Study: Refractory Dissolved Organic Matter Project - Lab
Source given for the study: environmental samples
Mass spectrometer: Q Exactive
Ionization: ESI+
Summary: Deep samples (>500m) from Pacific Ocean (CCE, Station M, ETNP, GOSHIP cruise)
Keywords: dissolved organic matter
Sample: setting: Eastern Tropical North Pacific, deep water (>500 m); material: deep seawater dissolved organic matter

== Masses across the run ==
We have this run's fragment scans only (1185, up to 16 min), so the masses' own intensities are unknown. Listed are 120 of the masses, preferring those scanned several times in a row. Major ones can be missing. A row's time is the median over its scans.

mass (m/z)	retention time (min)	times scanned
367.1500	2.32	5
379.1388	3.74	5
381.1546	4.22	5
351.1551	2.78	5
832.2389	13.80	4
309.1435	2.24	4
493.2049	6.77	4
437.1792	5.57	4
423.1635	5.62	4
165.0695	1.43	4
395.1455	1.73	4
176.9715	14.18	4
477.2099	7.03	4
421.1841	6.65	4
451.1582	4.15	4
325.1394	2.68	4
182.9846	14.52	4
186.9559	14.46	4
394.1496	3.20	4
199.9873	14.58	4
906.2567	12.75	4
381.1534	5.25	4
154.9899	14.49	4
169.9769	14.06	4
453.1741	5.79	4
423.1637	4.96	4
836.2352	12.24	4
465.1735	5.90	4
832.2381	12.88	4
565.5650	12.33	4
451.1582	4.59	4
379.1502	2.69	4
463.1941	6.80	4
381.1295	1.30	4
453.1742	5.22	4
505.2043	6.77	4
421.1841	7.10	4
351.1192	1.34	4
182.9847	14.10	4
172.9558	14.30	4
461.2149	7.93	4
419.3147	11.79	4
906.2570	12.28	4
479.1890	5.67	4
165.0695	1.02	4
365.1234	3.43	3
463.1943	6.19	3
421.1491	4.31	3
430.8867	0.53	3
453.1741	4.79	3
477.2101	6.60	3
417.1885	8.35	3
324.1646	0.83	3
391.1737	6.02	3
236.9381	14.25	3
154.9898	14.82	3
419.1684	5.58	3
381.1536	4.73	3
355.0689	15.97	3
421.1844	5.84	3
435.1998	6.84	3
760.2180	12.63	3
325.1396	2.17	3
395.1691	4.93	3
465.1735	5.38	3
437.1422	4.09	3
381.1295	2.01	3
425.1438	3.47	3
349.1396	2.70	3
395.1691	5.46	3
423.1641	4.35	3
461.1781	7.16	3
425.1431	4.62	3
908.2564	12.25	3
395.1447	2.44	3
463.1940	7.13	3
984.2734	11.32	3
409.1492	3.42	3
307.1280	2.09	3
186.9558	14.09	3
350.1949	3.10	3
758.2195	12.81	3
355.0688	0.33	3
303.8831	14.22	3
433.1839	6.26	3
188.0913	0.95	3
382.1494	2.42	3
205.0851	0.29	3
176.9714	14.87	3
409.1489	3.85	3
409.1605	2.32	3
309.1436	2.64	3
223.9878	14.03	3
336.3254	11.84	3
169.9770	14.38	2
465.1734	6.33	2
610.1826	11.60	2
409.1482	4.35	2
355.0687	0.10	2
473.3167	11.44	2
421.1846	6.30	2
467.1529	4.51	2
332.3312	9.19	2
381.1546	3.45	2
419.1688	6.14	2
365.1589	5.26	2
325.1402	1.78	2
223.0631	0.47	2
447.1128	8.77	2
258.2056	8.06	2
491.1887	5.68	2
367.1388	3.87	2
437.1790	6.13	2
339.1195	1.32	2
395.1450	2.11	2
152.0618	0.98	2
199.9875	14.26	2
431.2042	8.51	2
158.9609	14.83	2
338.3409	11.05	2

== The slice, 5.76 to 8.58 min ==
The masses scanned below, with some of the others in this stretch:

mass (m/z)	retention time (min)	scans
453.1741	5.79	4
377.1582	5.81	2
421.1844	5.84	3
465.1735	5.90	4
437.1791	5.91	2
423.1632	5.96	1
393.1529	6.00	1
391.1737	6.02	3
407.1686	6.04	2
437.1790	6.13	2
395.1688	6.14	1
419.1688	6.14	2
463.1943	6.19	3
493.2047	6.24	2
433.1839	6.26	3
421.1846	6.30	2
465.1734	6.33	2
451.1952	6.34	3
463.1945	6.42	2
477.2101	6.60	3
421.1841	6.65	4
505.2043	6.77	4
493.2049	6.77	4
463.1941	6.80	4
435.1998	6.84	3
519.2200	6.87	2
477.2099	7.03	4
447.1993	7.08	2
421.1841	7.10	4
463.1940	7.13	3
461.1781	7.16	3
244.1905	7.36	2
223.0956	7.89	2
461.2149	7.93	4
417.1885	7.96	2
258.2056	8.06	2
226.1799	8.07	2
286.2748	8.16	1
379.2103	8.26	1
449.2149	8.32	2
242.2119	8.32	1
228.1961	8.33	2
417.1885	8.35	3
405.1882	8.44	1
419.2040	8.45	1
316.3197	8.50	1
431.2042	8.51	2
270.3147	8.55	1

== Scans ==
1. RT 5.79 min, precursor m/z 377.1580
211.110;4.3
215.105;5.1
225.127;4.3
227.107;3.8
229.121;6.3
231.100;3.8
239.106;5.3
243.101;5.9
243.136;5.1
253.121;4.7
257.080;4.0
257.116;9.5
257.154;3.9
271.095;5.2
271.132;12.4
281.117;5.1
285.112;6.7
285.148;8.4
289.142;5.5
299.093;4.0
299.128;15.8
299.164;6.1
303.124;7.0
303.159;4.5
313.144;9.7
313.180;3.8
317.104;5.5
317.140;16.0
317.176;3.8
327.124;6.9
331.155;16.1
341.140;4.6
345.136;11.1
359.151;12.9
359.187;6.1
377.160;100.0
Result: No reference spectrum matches. No formula scored well. Losses from the precursor: C6H10O4 to 231.100, C6H10O5 to 215.105.

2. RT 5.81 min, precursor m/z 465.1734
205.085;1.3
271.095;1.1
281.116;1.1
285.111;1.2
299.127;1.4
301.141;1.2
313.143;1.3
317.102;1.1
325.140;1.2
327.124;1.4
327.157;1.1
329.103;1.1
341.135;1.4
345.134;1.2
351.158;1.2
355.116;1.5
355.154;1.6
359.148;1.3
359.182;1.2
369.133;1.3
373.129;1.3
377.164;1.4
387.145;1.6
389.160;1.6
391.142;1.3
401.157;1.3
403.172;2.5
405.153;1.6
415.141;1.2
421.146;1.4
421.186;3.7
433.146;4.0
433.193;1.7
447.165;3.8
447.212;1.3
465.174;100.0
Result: Tentative composition C23H29O10+. This scan alone may not settle the call.
Peaks:
  465.174 C23H29O10+ precursor
  433.146 C22H25O9+ (CH4O lost)
  421.146 C21H25O9+ (C2H4O lost)
  405.153 C21H25O8+ (C2H4O2 lost)
  403.172 C22H27O7+ (CH2O3 lost)
  401.157 C22H25O7+ (CH2O2 + H2O lost)
  369.133 C21H21O6+
  359.148 C20H23O6+
  355.154 C21H23O5+
  355.116 C20H19O6+
  351.158 C22H23O4+
  327.157 C20H23O4+
  317.102 C17H17O6+
  313.143 C19H21O4+
  301.141 C18H21O4+
  299.127 C18H19O4+
  285.111 C17H17O4+
  281.116 C18H17O3+
  271.095 C16H15O4+
  205.085 C12H13O3+

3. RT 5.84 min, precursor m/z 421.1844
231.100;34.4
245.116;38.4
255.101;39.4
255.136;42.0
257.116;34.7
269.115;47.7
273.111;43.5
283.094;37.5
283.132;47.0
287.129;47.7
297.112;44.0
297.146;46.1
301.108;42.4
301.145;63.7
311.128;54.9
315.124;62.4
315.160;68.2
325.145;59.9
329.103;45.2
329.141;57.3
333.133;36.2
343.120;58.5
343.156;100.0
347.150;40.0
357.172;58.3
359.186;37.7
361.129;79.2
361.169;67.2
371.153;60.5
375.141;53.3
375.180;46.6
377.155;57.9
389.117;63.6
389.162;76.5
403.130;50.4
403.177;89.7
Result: Composition C22H29O8+; not identified further. This scan alone may not settle the call.

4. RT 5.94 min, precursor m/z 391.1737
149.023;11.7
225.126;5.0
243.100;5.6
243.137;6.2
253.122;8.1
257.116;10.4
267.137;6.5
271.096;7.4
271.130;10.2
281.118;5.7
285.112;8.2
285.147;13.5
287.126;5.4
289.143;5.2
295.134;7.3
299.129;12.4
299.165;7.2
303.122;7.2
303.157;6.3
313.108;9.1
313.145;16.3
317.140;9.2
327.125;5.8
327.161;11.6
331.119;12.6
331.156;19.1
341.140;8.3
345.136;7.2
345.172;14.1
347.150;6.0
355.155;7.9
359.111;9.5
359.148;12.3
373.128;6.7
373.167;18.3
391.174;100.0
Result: Likely formula C21H26O7 ([M+H]+, ion C21H27O7+).

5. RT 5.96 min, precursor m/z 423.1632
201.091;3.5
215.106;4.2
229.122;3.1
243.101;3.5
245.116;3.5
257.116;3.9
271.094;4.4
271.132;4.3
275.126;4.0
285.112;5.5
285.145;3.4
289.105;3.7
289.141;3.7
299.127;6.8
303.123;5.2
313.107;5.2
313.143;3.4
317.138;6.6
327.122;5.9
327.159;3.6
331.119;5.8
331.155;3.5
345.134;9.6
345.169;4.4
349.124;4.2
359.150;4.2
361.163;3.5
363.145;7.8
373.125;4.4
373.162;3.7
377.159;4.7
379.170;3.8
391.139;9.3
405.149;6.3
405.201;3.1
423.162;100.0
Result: Likely formula C21H26O9 ([M+H]+, ion C21H27O9+).
Peaks:
  423.162 C21H27O9+ precursor
  391.139 C20H23O8+ (CH4O lost)
  377.159 C20H25O7+ (CH2O2 lost)
  361.163 C20H25O6+ (CH2O3 lost)
  345.169 C20H25O5+ (CH2O4 lost)
  327.159 C20H23O4+ (CH4O5 lost)
  327.122 C19H19O5+
  313.143 C19H21O4+
  313.107 C18H17O5+
  303.123 C17H19O5+
  299.127 C18H19O4+
  289.141 C17H21O4+
  289.105 C16H17O5+
  275.126 C16H19O4+
  271.132 C17H19O3+
  271.094 C16H15O4+
  257.116 C16H17O3+
  245.116 C15H17O3+
  243.101 C15H15O3+
  229.122 C15H17O2+
  215.106 C14H15O2+
  201.091 C13H13O2+
Possible structures for C21H26O9 [M+H]+ (probability):
  COC(=O)CC1OC(=O)C=C2C1C(O)C1OC(=O)C3(C)C1C2(C)C(O)C1(C)OC13C: 0.07
  COC1C(=O)OC2OC34C(=O)OC5CC(C(C)(C)C)C21C53CC1OC(=O)C(C)C14O: 0.03
  something else: 0.90

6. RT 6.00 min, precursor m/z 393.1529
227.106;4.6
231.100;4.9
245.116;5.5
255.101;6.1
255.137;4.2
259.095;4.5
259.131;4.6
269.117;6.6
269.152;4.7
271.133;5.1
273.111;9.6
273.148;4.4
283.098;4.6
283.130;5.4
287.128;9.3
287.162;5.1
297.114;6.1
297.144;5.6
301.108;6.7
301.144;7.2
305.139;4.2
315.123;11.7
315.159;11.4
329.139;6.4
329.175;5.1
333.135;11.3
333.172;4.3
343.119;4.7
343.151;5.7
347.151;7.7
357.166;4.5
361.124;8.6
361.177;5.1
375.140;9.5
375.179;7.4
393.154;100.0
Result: Tentative composition C20H25O8+. This scan alone may not settle the call.

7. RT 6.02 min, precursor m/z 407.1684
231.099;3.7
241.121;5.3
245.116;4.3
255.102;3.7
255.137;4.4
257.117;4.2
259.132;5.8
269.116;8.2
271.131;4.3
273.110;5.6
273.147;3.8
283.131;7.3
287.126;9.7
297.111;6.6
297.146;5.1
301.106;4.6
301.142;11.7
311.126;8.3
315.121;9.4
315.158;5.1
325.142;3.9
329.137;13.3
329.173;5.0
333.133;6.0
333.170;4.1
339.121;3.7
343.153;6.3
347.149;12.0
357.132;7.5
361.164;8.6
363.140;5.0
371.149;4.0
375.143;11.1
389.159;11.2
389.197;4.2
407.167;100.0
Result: Likely formula C21H26O8 ([M+H]+, ion C21H27O8+).
Peaks:
  407.167 C21H27O8+ precursor
  389.159 C21H25O7+ (H2O lost)
  375.143 C20H23O7+ (CH4O lost)
  361.164 C20H25O6+ (CH2O2 lost)
  357.132 C20H21O6+
  343.153 C20H23O5+ (CH2O2 + H2O lost)
  339.121 C20H19O5+
  329.173 C20H25O4+ (CH2O4 lost)
  329.137 C19H21O5+ (C2H6O3 lost)
  325.142 C20H21O4+
  315.158 C19H23O4+ (C2H4O4 lost)
  315.121 C18H19O5+ (C3H8O3 lost)
  311.126 C19H19O4+
  301.142 C18H21O4+
  301.106 C17H17O5+
  297.146 C19H21O3+
  297.111 C18H17O4+
  287.126 C17H19O4+
  283.131 C18H19O3+
  273.147 C17H21O3+
  271.131 C17H19O3+
  269.116 C17H17O3+
  259.132 C16H19O3+
  257.117 C16H17O3+
  255.137 C17H19O2+
  245.116 C15H17O3+
  241.121 C16H17O2+

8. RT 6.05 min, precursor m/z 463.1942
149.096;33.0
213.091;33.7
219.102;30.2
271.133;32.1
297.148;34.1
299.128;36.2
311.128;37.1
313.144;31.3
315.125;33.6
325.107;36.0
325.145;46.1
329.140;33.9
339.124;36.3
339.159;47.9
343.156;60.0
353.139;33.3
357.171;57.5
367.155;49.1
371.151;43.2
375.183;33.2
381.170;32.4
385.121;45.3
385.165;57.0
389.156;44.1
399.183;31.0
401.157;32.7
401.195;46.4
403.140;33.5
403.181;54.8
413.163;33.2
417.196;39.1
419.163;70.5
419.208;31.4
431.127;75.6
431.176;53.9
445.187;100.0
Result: Tentative composition C24H31O9+. This scan alone may not settle the call.

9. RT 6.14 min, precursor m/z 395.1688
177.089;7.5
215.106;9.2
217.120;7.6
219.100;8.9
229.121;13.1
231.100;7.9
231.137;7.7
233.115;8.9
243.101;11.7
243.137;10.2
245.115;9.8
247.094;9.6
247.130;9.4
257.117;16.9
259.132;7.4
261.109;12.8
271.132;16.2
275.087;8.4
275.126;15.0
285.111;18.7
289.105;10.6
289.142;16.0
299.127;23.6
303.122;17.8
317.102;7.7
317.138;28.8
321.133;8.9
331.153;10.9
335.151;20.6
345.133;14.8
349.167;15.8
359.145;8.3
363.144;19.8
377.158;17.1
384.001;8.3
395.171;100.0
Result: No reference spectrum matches. No formula scored well. Losses from the precursor: H2O to 377.158, C6H10O5 to 233.115, C6H12O6 to 215.106.

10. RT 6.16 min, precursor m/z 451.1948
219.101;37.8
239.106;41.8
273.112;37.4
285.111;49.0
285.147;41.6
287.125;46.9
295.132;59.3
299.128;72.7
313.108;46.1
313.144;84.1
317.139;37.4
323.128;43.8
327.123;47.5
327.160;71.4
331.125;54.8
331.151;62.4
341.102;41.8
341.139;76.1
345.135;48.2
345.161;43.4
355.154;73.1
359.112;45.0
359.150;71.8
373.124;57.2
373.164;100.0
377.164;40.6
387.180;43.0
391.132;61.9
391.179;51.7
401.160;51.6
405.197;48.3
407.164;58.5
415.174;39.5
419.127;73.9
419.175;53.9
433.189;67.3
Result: Tentative composition C23H31O9+. This scan alone may not settle the call.

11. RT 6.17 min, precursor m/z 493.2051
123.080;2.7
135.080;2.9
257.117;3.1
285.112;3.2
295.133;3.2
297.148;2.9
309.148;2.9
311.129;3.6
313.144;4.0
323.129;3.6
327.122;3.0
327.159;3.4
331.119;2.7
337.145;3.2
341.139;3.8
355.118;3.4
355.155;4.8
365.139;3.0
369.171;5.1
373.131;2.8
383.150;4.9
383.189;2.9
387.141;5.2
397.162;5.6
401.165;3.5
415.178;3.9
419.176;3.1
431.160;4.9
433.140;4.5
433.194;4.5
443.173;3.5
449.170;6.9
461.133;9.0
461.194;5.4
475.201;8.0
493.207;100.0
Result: Tentative composition C25H33O10+. This scan alone may not settle the call.

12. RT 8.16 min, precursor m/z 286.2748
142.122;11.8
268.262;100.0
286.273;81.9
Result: Tentative composition C17H36NO2+. This scan alone may not settle the call.
Peaks:
  286.273 C17H36NO2+ precursor
  268.262 C17H34NO+ (H2O lost)
  142.122 C8H16NO+

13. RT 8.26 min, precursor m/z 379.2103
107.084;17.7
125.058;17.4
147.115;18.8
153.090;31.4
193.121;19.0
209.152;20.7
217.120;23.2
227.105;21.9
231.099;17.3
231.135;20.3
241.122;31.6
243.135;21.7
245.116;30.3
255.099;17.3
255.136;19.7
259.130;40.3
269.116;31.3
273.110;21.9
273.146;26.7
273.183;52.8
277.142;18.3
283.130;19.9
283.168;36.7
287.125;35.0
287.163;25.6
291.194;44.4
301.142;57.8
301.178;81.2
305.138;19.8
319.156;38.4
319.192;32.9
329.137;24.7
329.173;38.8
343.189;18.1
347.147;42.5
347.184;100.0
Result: Composition C21H31O6+; not identified further.
Peaks:
  347.184 C20H27O5+ (CH4O lost)
  343.189 C21H27O4+ (2 H2O lost)
  329.173 C20H25O4+
  305.138 C17H21O5+ (C4H10O lost)
  301.178 C19H25O3+ (C2H6O3 lost)
  301.142 C18H21O4+
  291.194 C18H27O3+ (C3H4O3 lost)
  287.163 C18H23O3+ (C3H8O3 lost)
  283.168 C19H23O2+
  277.142 C16H21O4+
  273.183 C18H25O2+
  273.146 C17H21O3+
  245.116 C15H17O3+
  209.152 C13H21O2+
  193.121 C12H17O2+
  153.090 C9H13O2+
  147.115 C11H15+
  125.058 C7H9O2+
  107.084 C8H11+

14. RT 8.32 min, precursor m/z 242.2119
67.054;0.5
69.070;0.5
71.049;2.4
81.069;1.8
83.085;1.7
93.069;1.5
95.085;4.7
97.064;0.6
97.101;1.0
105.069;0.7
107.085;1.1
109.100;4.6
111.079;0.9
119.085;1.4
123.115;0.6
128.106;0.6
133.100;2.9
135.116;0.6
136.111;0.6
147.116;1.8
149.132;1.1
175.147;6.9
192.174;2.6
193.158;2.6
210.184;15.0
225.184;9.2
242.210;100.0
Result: Composition C14H28NO2+; not identified further.
Peaks:
  242.210 C14H28NO2+ precursor
  225.184 C14H25O2+ (NH3 lost)
  210.184 C13H24NO+ (CH4O lost)
  193.158 C13H21O+
  192.174 C13H22N+
  175.147 C13H19+
  149.132 C11H17+
  147.116 C11H15+
  133.100 C10H13+
  128.106 C7H14NO+
  119.085 C9H11+
  111.079 C7H11O+
  109.100 C8H13+
  107.085 C8H11+
  105.069 C8H9+
  97.101 C7H13+
  95.085 C7H11+
  93.069 C7H9+
  83.085 C6H11+
  81.069 C6H9+
  71.049 C4H7O+

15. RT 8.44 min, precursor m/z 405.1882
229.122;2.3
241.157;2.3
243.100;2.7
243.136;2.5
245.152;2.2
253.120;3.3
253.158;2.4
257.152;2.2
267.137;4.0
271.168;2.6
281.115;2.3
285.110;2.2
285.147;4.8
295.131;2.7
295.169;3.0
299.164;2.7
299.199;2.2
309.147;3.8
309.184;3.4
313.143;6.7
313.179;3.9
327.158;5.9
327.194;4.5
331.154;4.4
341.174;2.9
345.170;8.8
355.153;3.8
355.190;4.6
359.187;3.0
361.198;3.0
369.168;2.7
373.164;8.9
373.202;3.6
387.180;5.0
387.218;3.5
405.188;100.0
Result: Likely formula C22H28O7 ([M+H]+, ion C22H29O7+).
Peaks:
  405.188 C22H29O7+ precursor
  387.180 C22H27O6+ (H2O lost)
  373.164 C21H25O6+ (CH4O lost)
  369.168 C22H25O5+ (2 H2O lost)
  361.198 C21H29O5+ (CO2 lost)
  355.153 C21H23O5+
  341.174 C21H25O4+ (CH2O2 + H2O lost)
  331.154 C19H23O5+ (C3H6O2 lost)
  327.194 C21H27O3+ (CH2O4 lost)
  327.158 C20H23O4+ (C2H6O3 lost)
  313.179 C20H25O3+ (C2H4O4 lost)
  313.143 C19H21O4+ (C3H8O3 lost)
  309.184 C21H25O2+ (CH4O5 lost)
  309.147 C20H21O3+
  299.199 C20H27O2+
  299.164 C19H23O3+
  295.131 C19H19O3+
  285.147 C18H21O3+
  285.110 C17H17O4+
  271.168 C18H23O2+
  267.137 C18H19O2+
  257.152 C17H21O2+
  253.158 C18H21O+
  253.120 C17H17O2+
  245.152 C16H21O2+
  243.136 C16H19O2+
  243.100 C15H15O3+
  241.157 C17H21O+
  229.122 C15H17O2+

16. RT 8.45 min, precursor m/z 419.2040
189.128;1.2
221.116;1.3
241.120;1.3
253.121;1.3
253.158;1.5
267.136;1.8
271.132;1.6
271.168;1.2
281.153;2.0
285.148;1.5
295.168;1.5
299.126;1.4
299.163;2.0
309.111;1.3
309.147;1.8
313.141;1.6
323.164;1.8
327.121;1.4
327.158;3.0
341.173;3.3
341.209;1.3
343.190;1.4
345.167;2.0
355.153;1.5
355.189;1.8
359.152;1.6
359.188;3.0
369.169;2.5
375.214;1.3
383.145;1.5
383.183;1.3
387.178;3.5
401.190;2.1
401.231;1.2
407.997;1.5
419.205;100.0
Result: Tentative composition C23H31O7+. This scan alone may not settle the call.
Peaks:
  419.205 C23H31O7+ precursor
  387.178 C22H27O6+ (CH4O lost)
  383.183 C23H27O5+ (2 H2O lost)
  375.214 C22H31O5+ (CO2 lost)
  369.169 C22H25O5+
  355.189 C22H27O4+ (CH2O2 + H2O lost)
  355.153 C21H23O5+
  345.167 C20H25O5+ (C3H6O2 lost)
  343.190 C21H27O4+ (C2H4O3 lost)
  341.209 C22H29O3+ (CH2O4 lost)
  341.173 C21H25O4+ (C2H6O3 lost)
  327.158 C20H23O4+ (C3H8O3 lost)
  323.164 C21H23O3+
  313.141 C19H21O4+
  309.147 C20H21O3+
  299.163 C19H23O3+
  299.126 C18H19O4+
  295.168 C20H23O2+
  285.148 C18H21O3+
  281.153 C19H21O2+
  271.168 C18H23O2+
  271.132 C17H19O3+
  267.136 C18H19O2+
  253.158 C18H21O+
  253.121 C17H17O2+
  241.120 C16H17O2+
  221.116 C13H17O3+
Possible structures for C23H30O7 [M+H]+ (probability):
  Picrasin B acetate, COC1=C(C)C2CC(=O)OC3CC4C(C)CC(OC(C)=O)C(=O)C4(C)C(C1=O)C32C: 0.11
  something else: 0.89

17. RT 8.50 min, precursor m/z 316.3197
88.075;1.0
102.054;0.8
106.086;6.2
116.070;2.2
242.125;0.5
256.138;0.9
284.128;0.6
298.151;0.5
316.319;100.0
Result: Composition C19H42NO2+; not identified further.

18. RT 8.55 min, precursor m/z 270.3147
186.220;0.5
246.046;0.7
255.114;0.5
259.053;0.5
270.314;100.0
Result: Composition C18H40N+; not identified further.

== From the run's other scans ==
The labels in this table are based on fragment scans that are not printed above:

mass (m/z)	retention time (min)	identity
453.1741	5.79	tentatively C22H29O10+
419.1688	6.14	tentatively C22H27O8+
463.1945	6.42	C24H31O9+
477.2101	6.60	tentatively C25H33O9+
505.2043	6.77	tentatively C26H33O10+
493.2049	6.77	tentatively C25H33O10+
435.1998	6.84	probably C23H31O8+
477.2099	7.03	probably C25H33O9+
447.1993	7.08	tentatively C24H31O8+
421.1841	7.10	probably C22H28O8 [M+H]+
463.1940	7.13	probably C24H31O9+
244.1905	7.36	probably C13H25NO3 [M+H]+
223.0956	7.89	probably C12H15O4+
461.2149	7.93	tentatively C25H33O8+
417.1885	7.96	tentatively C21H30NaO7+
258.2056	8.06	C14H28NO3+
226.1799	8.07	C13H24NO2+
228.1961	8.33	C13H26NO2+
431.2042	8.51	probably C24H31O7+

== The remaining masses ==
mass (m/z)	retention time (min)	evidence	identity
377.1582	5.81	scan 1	unassigned
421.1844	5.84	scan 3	probably C22H29O8+
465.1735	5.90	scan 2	tentatively C23H29O10+
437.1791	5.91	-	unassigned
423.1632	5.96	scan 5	probably C21H26O9 [M+H]+
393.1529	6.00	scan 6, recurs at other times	tentatively C20H25O8+ (perhaps background, or a peak's tail)
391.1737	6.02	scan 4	probably C21H26O7 [M+H]+
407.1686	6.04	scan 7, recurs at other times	probably C21H26O8 [M+H]+ (perhaps background, or a peak's tail)
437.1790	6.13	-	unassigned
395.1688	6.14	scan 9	unassigned
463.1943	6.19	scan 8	tentatively C24H31O9+
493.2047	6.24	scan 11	tentatively C25H33O10+
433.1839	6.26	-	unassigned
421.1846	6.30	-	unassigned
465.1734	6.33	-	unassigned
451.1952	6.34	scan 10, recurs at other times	tentatively C23H31O9+ (perhaps background, or a peak's tail)
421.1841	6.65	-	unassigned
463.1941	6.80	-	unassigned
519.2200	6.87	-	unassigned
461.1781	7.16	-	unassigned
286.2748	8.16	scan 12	tentatively C17H36NO2+
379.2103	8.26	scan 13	C21H31O6+
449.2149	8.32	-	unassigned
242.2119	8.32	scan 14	C14H28NO2+
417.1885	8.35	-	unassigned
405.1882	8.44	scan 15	probably C22H28O7 [M+H]+
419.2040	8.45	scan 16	tentatively C23H31O7+
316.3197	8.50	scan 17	C19H42NO2+
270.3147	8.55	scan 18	probably C18H40N+